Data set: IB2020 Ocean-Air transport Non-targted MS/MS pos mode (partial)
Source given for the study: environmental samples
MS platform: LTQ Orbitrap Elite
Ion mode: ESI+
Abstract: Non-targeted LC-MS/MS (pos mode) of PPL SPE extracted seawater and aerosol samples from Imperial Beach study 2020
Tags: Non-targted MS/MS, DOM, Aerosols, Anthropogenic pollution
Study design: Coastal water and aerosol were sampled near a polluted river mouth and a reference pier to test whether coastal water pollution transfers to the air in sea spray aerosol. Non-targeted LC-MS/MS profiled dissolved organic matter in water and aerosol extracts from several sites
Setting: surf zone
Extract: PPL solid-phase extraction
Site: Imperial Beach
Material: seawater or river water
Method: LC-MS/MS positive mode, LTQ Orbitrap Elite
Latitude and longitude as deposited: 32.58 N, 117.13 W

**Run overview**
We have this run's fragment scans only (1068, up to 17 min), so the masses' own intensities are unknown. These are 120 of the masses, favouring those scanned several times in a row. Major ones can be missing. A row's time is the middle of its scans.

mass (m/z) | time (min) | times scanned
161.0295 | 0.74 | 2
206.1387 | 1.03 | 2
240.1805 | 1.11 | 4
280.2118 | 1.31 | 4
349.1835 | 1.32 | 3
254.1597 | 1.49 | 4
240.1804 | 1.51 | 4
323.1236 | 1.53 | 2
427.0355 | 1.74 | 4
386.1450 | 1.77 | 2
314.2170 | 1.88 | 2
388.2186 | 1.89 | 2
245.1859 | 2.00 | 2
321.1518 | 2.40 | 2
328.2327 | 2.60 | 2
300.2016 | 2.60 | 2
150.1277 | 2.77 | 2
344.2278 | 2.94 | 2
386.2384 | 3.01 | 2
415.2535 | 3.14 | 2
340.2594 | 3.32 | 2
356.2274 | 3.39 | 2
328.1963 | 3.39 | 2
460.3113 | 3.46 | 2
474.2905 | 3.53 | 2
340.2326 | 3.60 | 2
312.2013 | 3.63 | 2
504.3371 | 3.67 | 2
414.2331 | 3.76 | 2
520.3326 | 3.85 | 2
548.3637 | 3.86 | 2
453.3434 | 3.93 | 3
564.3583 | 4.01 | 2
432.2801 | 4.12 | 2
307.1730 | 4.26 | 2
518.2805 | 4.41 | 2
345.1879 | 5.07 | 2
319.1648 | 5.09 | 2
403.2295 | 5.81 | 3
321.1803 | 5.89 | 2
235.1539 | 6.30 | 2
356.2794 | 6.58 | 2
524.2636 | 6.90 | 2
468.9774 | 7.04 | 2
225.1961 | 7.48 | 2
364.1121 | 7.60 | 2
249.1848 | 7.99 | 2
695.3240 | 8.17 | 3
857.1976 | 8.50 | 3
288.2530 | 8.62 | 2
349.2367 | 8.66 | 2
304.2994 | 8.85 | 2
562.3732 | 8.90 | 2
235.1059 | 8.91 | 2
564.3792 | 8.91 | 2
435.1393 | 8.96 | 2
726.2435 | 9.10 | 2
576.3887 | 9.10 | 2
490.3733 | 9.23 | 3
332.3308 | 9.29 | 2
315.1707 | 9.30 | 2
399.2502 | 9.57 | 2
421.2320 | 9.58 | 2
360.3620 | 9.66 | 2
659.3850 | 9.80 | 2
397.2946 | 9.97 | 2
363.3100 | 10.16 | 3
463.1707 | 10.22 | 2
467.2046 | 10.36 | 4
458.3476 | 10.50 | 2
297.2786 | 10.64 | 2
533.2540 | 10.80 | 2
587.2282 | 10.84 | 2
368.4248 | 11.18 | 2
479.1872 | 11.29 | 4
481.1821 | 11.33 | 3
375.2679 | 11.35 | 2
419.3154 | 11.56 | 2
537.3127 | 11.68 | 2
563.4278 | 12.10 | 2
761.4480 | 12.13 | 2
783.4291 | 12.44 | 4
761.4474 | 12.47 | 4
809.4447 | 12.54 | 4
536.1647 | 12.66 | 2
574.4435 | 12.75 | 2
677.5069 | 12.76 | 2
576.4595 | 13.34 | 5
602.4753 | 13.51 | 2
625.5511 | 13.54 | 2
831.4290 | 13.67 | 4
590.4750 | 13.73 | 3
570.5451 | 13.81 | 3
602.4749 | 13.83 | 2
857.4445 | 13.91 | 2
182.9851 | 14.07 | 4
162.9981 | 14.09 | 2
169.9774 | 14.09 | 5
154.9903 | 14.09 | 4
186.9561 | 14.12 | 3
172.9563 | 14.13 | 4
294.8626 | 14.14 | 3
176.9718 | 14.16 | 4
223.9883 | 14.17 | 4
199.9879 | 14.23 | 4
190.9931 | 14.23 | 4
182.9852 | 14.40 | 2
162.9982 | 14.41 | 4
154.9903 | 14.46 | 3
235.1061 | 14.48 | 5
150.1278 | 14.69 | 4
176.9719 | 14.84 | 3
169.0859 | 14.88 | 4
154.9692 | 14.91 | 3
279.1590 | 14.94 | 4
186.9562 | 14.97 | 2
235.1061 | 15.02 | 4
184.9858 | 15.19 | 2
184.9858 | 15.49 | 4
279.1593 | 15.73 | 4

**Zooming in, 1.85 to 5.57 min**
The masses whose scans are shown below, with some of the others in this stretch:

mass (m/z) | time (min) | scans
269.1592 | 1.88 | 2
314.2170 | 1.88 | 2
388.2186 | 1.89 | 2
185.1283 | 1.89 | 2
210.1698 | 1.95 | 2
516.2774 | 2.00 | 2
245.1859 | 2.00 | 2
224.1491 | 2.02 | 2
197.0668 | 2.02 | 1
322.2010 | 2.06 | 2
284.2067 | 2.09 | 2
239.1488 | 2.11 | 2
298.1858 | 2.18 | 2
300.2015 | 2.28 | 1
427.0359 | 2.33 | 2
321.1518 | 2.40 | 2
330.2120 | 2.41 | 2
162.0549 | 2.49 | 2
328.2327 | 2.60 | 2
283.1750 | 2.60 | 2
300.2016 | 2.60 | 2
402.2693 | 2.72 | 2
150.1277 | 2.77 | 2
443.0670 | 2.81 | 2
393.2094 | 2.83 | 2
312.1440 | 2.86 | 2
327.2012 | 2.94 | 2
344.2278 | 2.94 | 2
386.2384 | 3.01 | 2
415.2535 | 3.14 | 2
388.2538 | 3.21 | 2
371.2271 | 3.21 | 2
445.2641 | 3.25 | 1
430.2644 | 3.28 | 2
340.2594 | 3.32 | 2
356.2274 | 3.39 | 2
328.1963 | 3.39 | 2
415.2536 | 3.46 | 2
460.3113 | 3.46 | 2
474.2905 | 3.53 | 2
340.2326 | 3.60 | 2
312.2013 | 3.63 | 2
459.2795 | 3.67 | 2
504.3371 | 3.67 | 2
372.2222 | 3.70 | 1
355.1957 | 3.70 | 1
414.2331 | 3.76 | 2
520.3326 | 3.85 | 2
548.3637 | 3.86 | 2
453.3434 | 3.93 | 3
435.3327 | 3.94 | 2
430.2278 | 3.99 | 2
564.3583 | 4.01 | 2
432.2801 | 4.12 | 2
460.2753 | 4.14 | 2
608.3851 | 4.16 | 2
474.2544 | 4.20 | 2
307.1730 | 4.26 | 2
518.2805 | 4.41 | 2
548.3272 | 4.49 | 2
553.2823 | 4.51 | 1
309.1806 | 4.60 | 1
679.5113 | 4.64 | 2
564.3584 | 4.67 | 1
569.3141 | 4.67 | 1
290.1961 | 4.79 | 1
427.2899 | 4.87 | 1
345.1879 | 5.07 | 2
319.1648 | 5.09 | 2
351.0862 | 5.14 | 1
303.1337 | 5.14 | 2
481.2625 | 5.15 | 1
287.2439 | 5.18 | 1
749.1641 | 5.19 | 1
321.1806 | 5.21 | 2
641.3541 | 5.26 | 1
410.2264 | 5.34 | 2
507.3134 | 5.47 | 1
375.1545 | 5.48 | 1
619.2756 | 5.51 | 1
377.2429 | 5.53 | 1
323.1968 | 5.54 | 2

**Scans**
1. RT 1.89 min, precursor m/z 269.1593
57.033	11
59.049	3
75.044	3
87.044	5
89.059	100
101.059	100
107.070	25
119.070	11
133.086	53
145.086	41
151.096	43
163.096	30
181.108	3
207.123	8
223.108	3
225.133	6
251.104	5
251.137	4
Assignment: Tentative formulas, best first: C11H25O7+, score 0.76. Top candidate: [M+H]+ of C11H24O7. If C11H25O7+: assigned ions: 225.133 C9H21O6+, 207.123 C9H19O5+, 163.096 C7H15O4+, 151.096 C6H15O4+, 145.086 C7H13O3+, 133.086 C6H13O3+, 119.070 C5H11O3+, 107.070 C4H11O3+, 101.059 C5H9O2+, 89.059 C4H9O2+, 87.044 C4H7O2+, 57.033 C3H5O+. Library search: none.

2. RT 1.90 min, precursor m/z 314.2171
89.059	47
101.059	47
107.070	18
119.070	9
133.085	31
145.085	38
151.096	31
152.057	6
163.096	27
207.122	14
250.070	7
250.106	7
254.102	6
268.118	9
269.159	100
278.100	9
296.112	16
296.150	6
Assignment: Ion C13H32NO7+, likely [M+NH4]+ of C13H28O7; structure open.
Peaks: 89.059: C4H9O2+; 101.059: C5H9O2+; 107.070: C4H11O3+; 119.070: C5H11O3+; 133.085: C6H13O3+; 145.085: C7H13O3+; 151.096: C6H15O4+; 163.096: C7H15O4+; 269.159: C11H25O7+

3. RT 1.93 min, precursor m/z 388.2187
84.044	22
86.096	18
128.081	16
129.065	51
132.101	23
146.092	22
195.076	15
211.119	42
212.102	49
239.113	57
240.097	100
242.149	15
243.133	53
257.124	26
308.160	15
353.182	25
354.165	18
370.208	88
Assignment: Ion C16H30N5O6+, likely [M+H]+ of C16H29N5O6; structure open.
Peaks: 84.044: C4H6NO+; 86.096: C5H12N+; 128.081: C5H10N3O+; 129.065: C5H9N2O2+; 132.101: C6H14NO2+; 146.092: C5H12N3O2+; 195.076: C9H11N2O3+; 211.119: C9H15N4O2+; 212.102: C9H14N3O3+; 239.113: C10H15N4O3+; 240.097: C10H14N3O4+; 242.149: C11H20N3O3+; 243.133: C11H19N2O4+; 257.124: C10H17N4O4+; 308.160: C15H22N3O4+; 353.182: C16H25N4O5+; 370.208: C16H28N5O5+
Ranked candidates for C16H29N5O6 [M+H]+: Gln-Gln-Leu, CC(C)CC(NC(=O)C(CCC(N)=O)NC(=O)C(N)CCC(N)=O)C(=O)O 0.28; Gln-Gln-Ile, CCC(C)C(NC(=O)C(CCC(N)=O)NC(=O)C(N)CCC(N)=O)C(=O)O 0.15; something else 0.57

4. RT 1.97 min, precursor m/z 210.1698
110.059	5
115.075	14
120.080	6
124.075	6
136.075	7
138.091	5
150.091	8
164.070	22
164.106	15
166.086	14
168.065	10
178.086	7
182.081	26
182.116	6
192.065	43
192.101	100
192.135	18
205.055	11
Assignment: Tentative composition C9H24NO4+. Another ion of the same compound would help confirm this.

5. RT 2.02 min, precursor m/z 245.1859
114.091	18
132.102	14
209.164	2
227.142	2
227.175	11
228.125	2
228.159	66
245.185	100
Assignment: Likely N-(6-aminohexanoyl)-6-aminohexanoic acid, NCCCCCC(=O)NCCCCCC(=O)O (C12H24N2O3, [M+H]+).
Peaks: 114.091: C6H12NO+ (piece *C(=O)CCCCCN); 132.102: C6H14NO2+ (piece *NCCCCCC(=O)O); 227.175: C12H23N2O2+; 228.159: C12H22NO3+; 245.185: precursor
Ranked candidates for C12H24N2O3 [M+H]+: N-(6-aminohexanoyl)-6-aminohexanoic acid, NCCCCCC(=O)NCCCCCC(=O)O 0.73; something else 0.27

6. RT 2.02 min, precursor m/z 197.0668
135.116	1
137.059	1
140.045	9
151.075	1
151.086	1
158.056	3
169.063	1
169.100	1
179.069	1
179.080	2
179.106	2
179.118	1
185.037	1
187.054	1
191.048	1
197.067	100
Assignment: Ion C7H9N4O3+, likely [M+H]+ of C7H8N4O3; structure open.
Peaks: 140.045: C5H6N3O2+; 158.056: C5H8N3O3+; 197.067: precursor
Ranked candidates for C7H8N4O3 [M+H]+: 1,7-dimethyluric acid, Cn1c(=O)[nH]c2[nH]c(=O)n(C)c2c1=O 0.15; something else 0.85

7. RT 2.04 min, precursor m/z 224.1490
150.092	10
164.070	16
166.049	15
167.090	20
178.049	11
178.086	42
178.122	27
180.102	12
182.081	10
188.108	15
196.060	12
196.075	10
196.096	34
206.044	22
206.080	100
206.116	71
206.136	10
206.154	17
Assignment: No confident formula. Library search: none.

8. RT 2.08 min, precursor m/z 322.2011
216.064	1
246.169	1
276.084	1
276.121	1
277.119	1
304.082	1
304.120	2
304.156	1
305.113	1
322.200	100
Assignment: Tentative composition C18H28NO4+. The call may need more than this one scan.

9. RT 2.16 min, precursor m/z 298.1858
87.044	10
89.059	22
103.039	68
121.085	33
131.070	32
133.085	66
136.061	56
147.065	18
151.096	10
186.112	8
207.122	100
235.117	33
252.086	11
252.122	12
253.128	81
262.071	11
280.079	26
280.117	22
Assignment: Ion C12H28NO7+, likely [M+NH4]+ of C12H24O7; structure open.
Peaks: 87.044: C4H7O2+; 89.059: C4H9O2+; 103.039: C4H7O3+; 121.085: C5H13O3+; 131.070: C6H11O3+; 133.085: C6H13O3+; 147.065: C6H11O4+; 151.096: C6H15O4+; 186.112: C9H16NO3+; 207.122: C9H19O5+; 235.117: C10H19O6+; 253.128: C10H21O7+
Ranked candidates for C12H24O7 [M+NH4]+: CCOC(=O)COCCOCCOCCOCCO 0.26; something else 0.74

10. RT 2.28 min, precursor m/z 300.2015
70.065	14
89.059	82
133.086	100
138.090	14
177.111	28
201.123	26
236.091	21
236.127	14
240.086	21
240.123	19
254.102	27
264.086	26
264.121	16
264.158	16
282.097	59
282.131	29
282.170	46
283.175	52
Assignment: Tentatively Hexaethylene glycol, OCCOCCOCCOCCOCCOCCO (C12H26O7, [M+NH4]+).

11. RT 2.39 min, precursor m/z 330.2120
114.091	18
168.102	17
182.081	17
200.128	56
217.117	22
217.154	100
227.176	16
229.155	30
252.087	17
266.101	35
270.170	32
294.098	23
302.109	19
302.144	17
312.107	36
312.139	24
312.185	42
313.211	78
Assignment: Small ions: 114.091 C6H12NO+. No confident formula. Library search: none.

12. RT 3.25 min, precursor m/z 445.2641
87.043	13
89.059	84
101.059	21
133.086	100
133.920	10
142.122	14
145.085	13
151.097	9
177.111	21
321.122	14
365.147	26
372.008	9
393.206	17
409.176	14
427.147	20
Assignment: Ion C19H41O11+, likely [M+H]+ of C19H40O11; structure open.
Peaks: 87.043: C4H7O2+; 89.059: C4H9O2+; 101.059: C5H9O2+; 133.086: C6H13O3+; 145.085: C7H13O3+; 151.097: C6H15O4+; 177.111: C8H17O4+

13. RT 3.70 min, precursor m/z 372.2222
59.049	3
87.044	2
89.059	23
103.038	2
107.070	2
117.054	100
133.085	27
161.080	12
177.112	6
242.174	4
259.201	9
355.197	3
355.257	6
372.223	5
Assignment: Likely COC(=O)COCCOCCOCCOCCOCCOCCO (C15H30O9, [M+NH4]+).
Peaks: 89.059: C4H9O2+ (piece *CCOCCO); 117.054: C5H9O3+; 133.085: C6H13O3+ (piece *CCOCCOCCO); 161.080: C7H13O4+; 177.112: C8H17O4+ (piece *CCOCCOCCOCCO); 242.174: C13H24NO3+; 372.223: precursor
Ranked candidates for C15H30O9 [M+NH4]+: COC(=O)COCCOCCOCCOCCOCCOCCO 0.73; O=C(O)CCOCCOCCOCCOCCOCCOCCO 0.05; something else 0.22

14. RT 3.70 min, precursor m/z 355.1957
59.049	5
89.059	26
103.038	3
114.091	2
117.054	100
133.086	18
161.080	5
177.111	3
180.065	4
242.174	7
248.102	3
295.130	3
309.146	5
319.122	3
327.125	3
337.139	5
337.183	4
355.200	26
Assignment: Comes out with scan 13, and together they fit one molecule, C15H30O9, as [M+NH4]+ there and [M+H]+ here. So this ion is probably C15H31O9+.
Peaks: 59.049: C3H7O+; 89.059: C4H9O2+; 117.054: C5H9O3+; 133.086: C6H13O3+; 161.080: C7H13O4+
Ranked candidates for C15H30O9 [M+H]+: COC(=O)COCCOCCOCCOCCOCCOCCO 0.38; O=C(O)CCOCCOCCOCCOCCOCCOCCO 0.13; something else 0.49

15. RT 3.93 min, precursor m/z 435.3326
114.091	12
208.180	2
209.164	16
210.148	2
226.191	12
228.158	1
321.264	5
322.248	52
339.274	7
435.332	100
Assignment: Tentative composition C24H43N4O3+.
Peaks: 114.091: C6H12NO+; 208.180: C12H22N3+; 209.164: C12H21N2O+; 226.191: C12H24N3O+; 321.264: C18H33N4O+; 322.248: C18H32N3O2+; 339.274: C18H35N4O2+; 435.332: precursor

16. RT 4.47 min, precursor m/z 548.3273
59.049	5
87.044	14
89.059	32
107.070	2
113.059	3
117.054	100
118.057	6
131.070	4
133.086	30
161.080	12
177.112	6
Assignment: Likely COC(=O)COCCOCCOCCOCCOCCOCCOCCOCCOCCOCCO (C23H46O13, [M+NH4]+).
Peaks: 59.049: C3H7O+; 87.044: C4H7O2+; 89.059: C4H9O2+ (piece *CCOCCO); 117.054: C5H9O3+; 131.070: C6H11O3+; 133.086: C6H13O3+ (piece *CCOCCOCCO); 161.080: C7H13O4+; 177.112: C8H17O4+ (piece *CCOCCOCCOCCO)
Ranked candidates for C23H46O13 [M+NH4]+: COC(=O)COCCOCCOCCOCCOCCOCCOCCOCCOCCOCCO 0.73; O=C(O)CCOCCOCCOCCOCCOCCOCCOCCOCCOCCOCCO 0.04; something else 0.23

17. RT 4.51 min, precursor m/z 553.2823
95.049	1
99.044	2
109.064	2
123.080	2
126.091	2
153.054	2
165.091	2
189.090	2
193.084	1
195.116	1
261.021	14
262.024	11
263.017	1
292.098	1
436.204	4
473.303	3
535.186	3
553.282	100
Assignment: Elutes with scan 16, and together they fit one molecule, C23H46O13, as [M+NH4]+ there and [M+Na]+ here. Tentatively COC(=O)COCCOCCOCCOCCOCCOCCOCCOCCOCCOCCO or a related isomer (C23H46O13, [M+Na]+). Another ion of the same compound would help confirm this.
Peaks: 95.049: C6H7O+; 99.044: C5H7O2+; 109.064: C7H9O+; 123.080: C8H11O+; 153.054: C8H9O3+; 165.091: C10H13O2+; 189.090: C12H13O2+; 195.116: C15H15+; 553.282: precursor

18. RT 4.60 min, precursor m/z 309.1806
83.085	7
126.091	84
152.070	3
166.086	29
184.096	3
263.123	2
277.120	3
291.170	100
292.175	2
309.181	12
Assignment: Composition C16H25N2O4+; not identified further.
Peaks: 83.085: C6H11+; 126.091: C7H12NO+; 166.086: C9H12NO2+; 291.170: C16H23N2O3+; 309.181: precursor

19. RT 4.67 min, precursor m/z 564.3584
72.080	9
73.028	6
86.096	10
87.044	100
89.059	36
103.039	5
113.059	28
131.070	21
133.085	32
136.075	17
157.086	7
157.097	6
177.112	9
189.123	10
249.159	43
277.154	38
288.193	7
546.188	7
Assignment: Likely dodecaethylene glycol, OCCOCCOCCOCCOCCOCCOCCOCCOCCOCCOCCOCCO (C24H50O13, [M+NH4]+). Class: Organooxygen compounds.
Peaks: 73.028: C3H5O2+; 87.044: C4H7O2+; 89.059: C4H9O2+ (piece *CCOCCO); 103.039: C4H7O3+; 113.059: C6H9O2+; 131.070: C6H11O3+; 133.085: C6H13O3+ (piece *CCOCCOCCO); 157.086: C8H13O3+; 177.112: C8H17O4+ (piece *CCOCCOCCOCCO)
Ranked candidates for C24H50O13 [M+NH4]+: dodecaethylene glycol, OCCOCCOCCOCCOCCOCCOCCOCCOCCOCCOCCOCCO 0.79; something else 0.21

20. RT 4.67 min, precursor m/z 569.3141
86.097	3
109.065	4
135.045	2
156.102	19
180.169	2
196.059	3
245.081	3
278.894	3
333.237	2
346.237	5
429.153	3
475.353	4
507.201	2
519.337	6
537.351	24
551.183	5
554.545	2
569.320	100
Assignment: Appears at about the same time as scan 19, and the two masses fit one molecule, C24H50O13, as [M+NH4]+ there and [M+Na]+ here. Going by this scan only: Small ions: 156.102 C8H14NO2+, 86.097 C5H12N+. No confident formula. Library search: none.

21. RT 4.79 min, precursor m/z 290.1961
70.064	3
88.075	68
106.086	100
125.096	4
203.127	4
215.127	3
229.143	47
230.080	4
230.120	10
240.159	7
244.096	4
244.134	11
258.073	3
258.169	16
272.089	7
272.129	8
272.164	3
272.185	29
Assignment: Ion C14H28NO5+, likely [M+H]+ of C14H27NO5; structure open.
Peaks: 88.075: C4H10NO+; 106.086: C4H12NO2+; 203.127: C10H19O4+; 229.143: C12H21O4+; 240.159: C13H22NO3+; 258.169: C13H24NO4+; 272.185: C14H26NO4+
Ranked candidates for C14H27NO5 [M+H]+: O=C(O)CCCCCCCCC(=O)OCCNCCO (in silico) 0.11; something else 0.89

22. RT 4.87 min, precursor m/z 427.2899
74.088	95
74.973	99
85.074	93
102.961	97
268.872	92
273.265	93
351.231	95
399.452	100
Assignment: Composition C20H43O9+; not identified further. This scan alone may not settle the call.

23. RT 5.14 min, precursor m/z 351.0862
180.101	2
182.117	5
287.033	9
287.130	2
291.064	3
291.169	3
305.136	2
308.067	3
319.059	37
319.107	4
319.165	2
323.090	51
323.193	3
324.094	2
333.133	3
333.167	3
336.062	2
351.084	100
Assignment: Mass differences fit CO to 323.090, CH4O to 319.059. Tentative formulas, best first: C20H15O6+, score 0.96. Top candidate: [M+H]+ of C20H14O6. If C20H15O6+: peaks explained: 323.090 C19H15O5+, 319.059 C19H11O5+, 291.064 C18H11O4+. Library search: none.

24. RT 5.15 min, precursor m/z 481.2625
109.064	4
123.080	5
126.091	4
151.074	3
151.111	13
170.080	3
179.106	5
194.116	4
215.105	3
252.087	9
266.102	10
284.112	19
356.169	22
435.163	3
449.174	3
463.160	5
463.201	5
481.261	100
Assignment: Tentative composition C20H42NaO11+. Another ion of the same compound would help confirm this.

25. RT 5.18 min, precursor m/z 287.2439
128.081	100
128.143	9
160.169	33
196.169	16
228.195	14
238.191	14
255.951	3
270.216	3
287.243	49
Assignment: Ion C14H31N4O2+, likely [M+H]+ of C14H30N4O2; structure open.
Peaks: 128.081: C5H10N3O+; 128.143: C8H18N+; 160.169: C9H22NO+; 196.169: C12H22NO+; 228.195: C13H26NO2+; 238.191: C13H24N3O+; 287.243: precursor

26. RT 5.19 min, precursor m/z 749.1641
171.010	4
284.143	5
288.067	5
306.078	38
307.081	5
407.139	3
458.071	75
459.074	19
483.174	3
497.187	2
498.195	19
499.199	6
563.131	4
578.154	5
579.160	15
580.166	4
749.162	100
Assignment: Composition C37H37N2O9S3+; not identified further.
Peaks: 171.010: C7H7O3S+; 284.143: C21H18N+; 306.078: C15H16NO4S+; 458.071: C22H20NO6S2+; 483.174: C26H31N2O3S2+; 498.195: C30H30N2O3S+•; 579.160: C30H31N2O6S2+; 749.162: precursor

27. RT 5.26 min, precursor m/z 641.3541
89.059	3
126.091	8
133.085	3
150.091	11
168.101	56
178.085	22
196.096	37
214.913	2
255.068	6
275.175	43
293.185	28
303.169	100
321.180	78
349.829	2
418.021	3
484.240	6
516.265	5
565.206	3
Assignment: Tentative composition C34H49N4O8+. Another ion of the same compound would help confirm this.
Peaks: 126.091: C7H12NO+; 150.091: C9H12NO+; 168.101: C9H14NO2+; 178.085: C10H12NO2+; 196.096: C10H14NO3+; 275.175: C16H23N2O2+; 293.185: C16H25N2O3+; 303.169: C17H23N2O3+; 321.180: C17H25N2O4+

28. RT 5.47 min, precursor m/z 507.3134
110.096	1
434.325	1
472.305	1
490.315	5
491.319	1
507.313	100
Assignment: Composition C23H48NaO10+; not identified further. Another ion of the same compound would help confirm this.

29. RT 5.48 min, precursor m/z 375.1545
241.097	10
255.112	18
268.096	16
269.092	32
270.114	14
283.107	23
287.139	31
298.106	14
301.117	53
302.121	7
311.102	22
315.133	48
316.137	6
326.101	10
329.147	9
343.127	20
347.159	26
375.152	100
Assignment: Ion C19H23N2O6+, likely [M+H]+ of C19H22N2O6; structure open.
Peaks: 241.097: C14H13N2O2+; 255.112: C15H15N2O2+; 268.096: C16H14NO3+; 269.092: C15H13N2O3+; 283.107: C16H15N2O3+; 287.139: C16H19N2O3+; 298.106: C17H16NO4+; 301.117: C16H17N2O4+; 311.102: C17H15N2O4+; 315.133: C17H19N2O4+; 326.101: C18H16NO5+; 343.127: C18H19N2O5+; 347.159: C18H23N2O5+; 375.152: precursor

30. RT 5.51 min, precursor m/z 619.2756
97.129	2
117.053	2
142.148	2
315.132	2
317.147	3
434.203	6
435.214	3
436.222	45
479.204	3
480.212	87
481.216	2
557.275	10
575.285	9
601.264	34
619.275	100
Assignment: Ion C33H39N4O8+, likely [M+H]+ of C33H38N4O8; structure open.
Peaks: 436.222: C25H30N3O4+; 480.212: C26H30N3O6+; 557.275: C32H37N4O5+; 575.285: C32H39N4O6+; 601.264: C33H37N4O7+; 619.275: precursor

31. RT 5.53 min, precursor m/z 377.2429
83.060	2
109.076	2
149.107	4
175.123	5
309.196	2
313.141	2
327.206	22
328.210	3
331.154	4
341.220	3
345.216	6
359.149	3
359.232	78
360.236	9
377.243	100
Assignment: Tentative composition C21H33N2O4+.
Peaks: 149.107: C9H13N2+; 175.123: C11H15N2+; 327.206: C20H27N2O2+; 345.216: C20H29N2O3+; 359.232: C21H31N2O3+; 377.243: precursor

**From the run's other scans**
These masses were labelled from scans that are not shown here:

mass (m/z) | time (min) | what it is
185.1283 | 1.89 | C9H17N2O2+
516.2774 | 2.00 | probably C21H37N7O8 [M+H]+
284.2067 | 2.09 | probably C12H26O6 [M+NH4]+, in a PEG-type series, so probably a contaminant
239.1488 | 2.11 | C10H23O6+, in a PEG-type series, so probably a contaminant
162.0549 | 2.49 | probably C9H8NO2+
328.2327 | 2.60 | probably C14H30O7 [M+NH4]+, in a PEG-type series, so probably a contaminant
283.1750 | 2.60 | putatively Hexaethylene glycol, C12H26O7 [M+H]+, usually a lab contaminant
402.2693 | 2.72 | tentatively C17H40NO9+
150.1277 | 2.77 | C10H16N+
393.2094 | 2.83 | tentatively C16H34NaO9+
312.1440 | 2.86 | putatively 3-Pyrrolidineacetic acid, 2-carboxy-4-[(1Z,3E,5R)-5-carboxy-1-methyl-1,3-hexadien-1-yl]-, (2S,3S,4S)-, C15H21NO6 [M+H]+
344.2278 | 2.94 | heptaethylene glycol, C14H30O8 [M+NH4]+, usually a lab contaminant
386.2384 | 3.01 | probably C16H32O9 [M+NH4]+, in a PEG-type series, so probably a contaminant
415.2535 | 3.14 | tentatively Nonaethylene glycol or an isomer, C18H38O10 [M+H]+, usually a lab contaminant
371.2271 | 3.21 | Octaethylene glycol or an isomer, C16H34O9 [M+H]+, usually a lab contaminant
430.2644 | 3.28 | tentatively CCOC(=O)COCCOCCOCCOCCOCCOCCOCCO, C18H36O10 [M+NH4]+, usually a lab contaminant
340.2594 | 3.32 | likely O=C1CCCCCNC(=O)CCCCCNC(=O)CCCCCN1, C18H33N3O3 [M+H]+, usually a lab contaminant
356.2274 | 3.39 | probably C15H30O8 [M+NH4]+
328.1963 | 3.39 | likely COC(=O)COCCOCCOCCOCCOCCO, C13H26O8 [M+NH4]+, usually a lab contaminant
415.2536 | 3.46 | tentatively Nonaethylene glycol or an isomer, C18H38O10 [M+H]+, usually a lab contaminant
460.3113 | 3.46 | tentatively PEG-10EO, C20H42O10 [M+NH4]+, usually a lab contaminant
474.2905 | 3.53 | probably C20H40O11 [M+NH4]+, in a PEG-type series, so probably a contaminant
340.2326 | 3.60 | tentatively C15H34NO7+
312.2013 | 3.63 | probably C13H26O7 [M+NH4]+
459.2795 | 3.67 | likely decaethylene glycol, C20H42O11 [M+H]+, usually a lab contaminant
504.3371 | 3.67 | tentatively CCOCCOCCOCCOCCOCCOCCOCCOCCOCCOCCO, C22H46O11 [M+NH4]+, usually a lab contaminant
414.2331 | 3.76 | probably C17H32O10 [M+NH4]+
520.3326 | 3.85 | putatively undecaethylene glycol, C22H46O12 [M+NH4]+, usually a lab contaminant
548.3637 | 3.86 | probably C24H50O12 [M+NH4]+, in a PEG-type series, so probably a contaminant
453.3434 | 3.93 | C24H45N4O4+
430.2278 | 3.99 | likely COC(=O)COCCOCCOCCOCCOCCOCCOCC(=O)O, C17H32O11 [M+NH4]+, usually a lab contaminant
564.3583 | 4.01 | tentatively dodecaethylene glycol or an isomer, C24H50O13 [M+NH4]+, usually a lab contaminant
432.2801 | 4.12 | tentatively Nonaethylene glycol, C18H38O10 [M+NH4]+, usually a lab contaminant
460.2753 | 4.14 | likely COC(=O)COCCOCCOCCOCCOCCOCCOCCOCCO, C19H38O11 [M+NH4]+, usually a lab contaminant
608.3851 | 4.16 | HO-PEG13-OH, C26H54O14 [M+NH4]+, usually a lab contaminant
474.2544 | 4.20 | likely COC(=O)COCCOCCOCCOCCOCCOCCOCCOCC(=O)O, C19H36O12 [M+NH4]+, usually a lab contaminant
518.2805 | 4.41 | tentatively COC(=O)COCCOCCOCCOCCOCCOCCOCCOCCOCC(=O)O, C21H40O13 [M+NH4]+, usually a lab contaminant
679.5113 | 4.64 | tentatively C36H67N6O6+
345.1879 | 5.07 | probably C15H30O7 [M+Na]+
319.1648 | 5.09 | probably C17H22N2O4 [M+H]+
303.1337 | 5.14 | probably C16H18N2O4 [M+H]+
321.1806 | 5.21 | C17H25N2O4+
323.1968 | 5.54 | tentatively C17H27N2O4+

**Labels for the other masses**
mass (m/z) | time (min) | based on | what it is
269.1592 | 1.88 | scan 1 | unassigned
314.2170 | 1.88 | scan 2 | probably C13H28O7 [M+NH4]+
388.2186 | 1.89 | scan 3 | probably C16H29N5O6 [M+H]+
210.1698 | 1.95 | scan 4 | tentatively C9H24NO4+
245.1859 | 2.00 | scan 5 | likely N-(6-aminohexanoyl)-6-aminohexanoic acid, C12H24N2O3 [M+H]+, usually a lab contaminant
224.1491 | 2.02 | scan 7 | unassigned
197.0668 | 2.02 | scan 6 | probably C7H8N4O3 [M+H]+
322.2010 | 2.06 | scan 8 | tentatively C18H28NO4+
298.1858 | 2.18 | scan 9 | probably C12H24O7 [M+NH4]+, in a PEG-type series, so probably a contaminant
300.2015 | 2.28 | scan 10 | tentatively Hexaethylene glycol, C12H26O7 [M+NH4]+, usually a lab contaminant
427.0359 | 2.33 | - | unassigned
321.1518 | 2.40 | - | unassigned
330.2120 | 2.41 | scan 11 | unassigned
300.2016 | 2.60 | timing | probably [M+NH4]+ of the molecule that gives 283.1750 (putatively Hexaethylene glycol), usually a lab contaminant
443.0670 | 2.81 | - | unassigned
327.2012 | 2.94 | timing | probably [M+H]+ of the molecule that gives 344.2278 (heptaethylene glycol), usually a lab contaminant
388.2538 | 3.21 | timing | probably [M+NH4]+ of the molecule that gives 371.2271 (Octaethylene glycol or an isomer), usually a lab contaminant
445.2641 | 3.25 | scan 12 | probably C19H40O11 [M+H]+
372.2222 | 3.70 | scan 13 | likely COC(=O)COCCOCCOCCOCCOCCOCCO, C15H30O9 [M+NH4]+, usually a lab contaminant
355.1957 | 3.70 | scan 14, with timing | probably [M+H]+ of the molecule that gives 372.2222 (likely COC(=O)COCCOCCOCCOCCOCCOCCO), usually a lab contaminant
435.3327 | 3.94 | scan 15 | tentatively C24H43N4O3+
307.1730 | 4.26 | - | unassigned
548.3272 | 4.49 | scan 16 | likely COC(=O)COCCOCCOCCOCCOCCOCCOCCOCCOCCOCCO, C23H46O13 [M+NH4]+, usually a lab contaminant
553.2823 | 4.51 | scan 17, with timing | probably [M+Na]+ of the molecule that gives 548.3272 (likely COC(=O)COCCOCCOCCOCCOCCOCCOCCOCCOCCOCCO), usually a lab contaminant
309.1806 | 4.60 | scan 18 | C16H25N2O4+
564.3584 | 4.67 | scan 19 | likely dodecaethylene glycol, C24H50O13 [M+NH4]+, usually a lab contaminant
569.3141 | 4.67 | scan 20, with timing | probably [M+Na]+ of the molecule that gives 564.3584 (likely dodecaethylene glycol), usually a lab contaminant
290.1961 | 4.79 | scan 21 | probably C14H27NO5 [M+H]+
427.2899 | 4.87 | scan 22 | probably C20H43O9+
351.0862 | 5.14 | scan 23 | unassigned
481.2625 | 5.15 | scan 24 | tentatively C20H42NaO11+
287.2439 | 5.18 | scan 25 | probably C14H30N4O2 [M+H]+
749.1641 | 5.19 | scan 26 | C37H37N2O9S3+
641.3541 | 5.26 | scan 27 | tentatively C34H49N4O8+
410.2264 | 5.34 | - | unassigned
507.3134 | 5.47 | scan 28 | probably C23H48NaO10+
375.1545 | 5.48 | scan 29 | probably C19H22N2O6 [M+H]+
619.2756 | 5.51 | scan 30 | probably C33H38N4O8 [M+H]+
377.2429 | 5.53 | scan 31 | tentatively C21H33N2O4+

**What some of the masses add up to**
- At 2.60 min, 2 masses probably come from one molecule, putatively Hexaethylene glycol (C12H26O7), usually a lab contaminant: 283.1750 [M+H]+ and 300.2016 [M+NH4]+.
- At 2.94 min, 2 masses probably come from one molecule, heptaethylene glycol (C14H30O8), usually a lab contaminant: 344.2278 [M+NH4]+ and 327.2012 [M+H]+.
- At 3.21 min, 2 masses probably come from one molecule, Octaethylene glycol or an isomer (C16H34O9), usually a lab contaminant: 371.2271 [M+H]+ and 388.2538 [M+NH4]+.
- At 3.70 min, 2 masses probably come from one molecule, likely COC(=O)COCCOCCOCCOCCOCCOCCO (C15H30O9), usually a lab contaminant: 372.2222 [M+NH4]+ and 355.1957 [M+H]+.
- At 4.49 min, 2 masses probably come from one molecule, likely COC(=O)COCCOCCOCCOCCOCCOCCOCCOCCOCCOCCO (C23H46O13), usually a lab contaminant: 548.3272 [M+NH4]+ and 553.2823 [M+Na]+.
- At 4.67 min, 2 masses probably come from one molecule, likely dodecaethylene glycol (C24H50O13), usually a lab contaminant: 564.3584 [M+NH4]+ and 569.3141 [M+Na]+.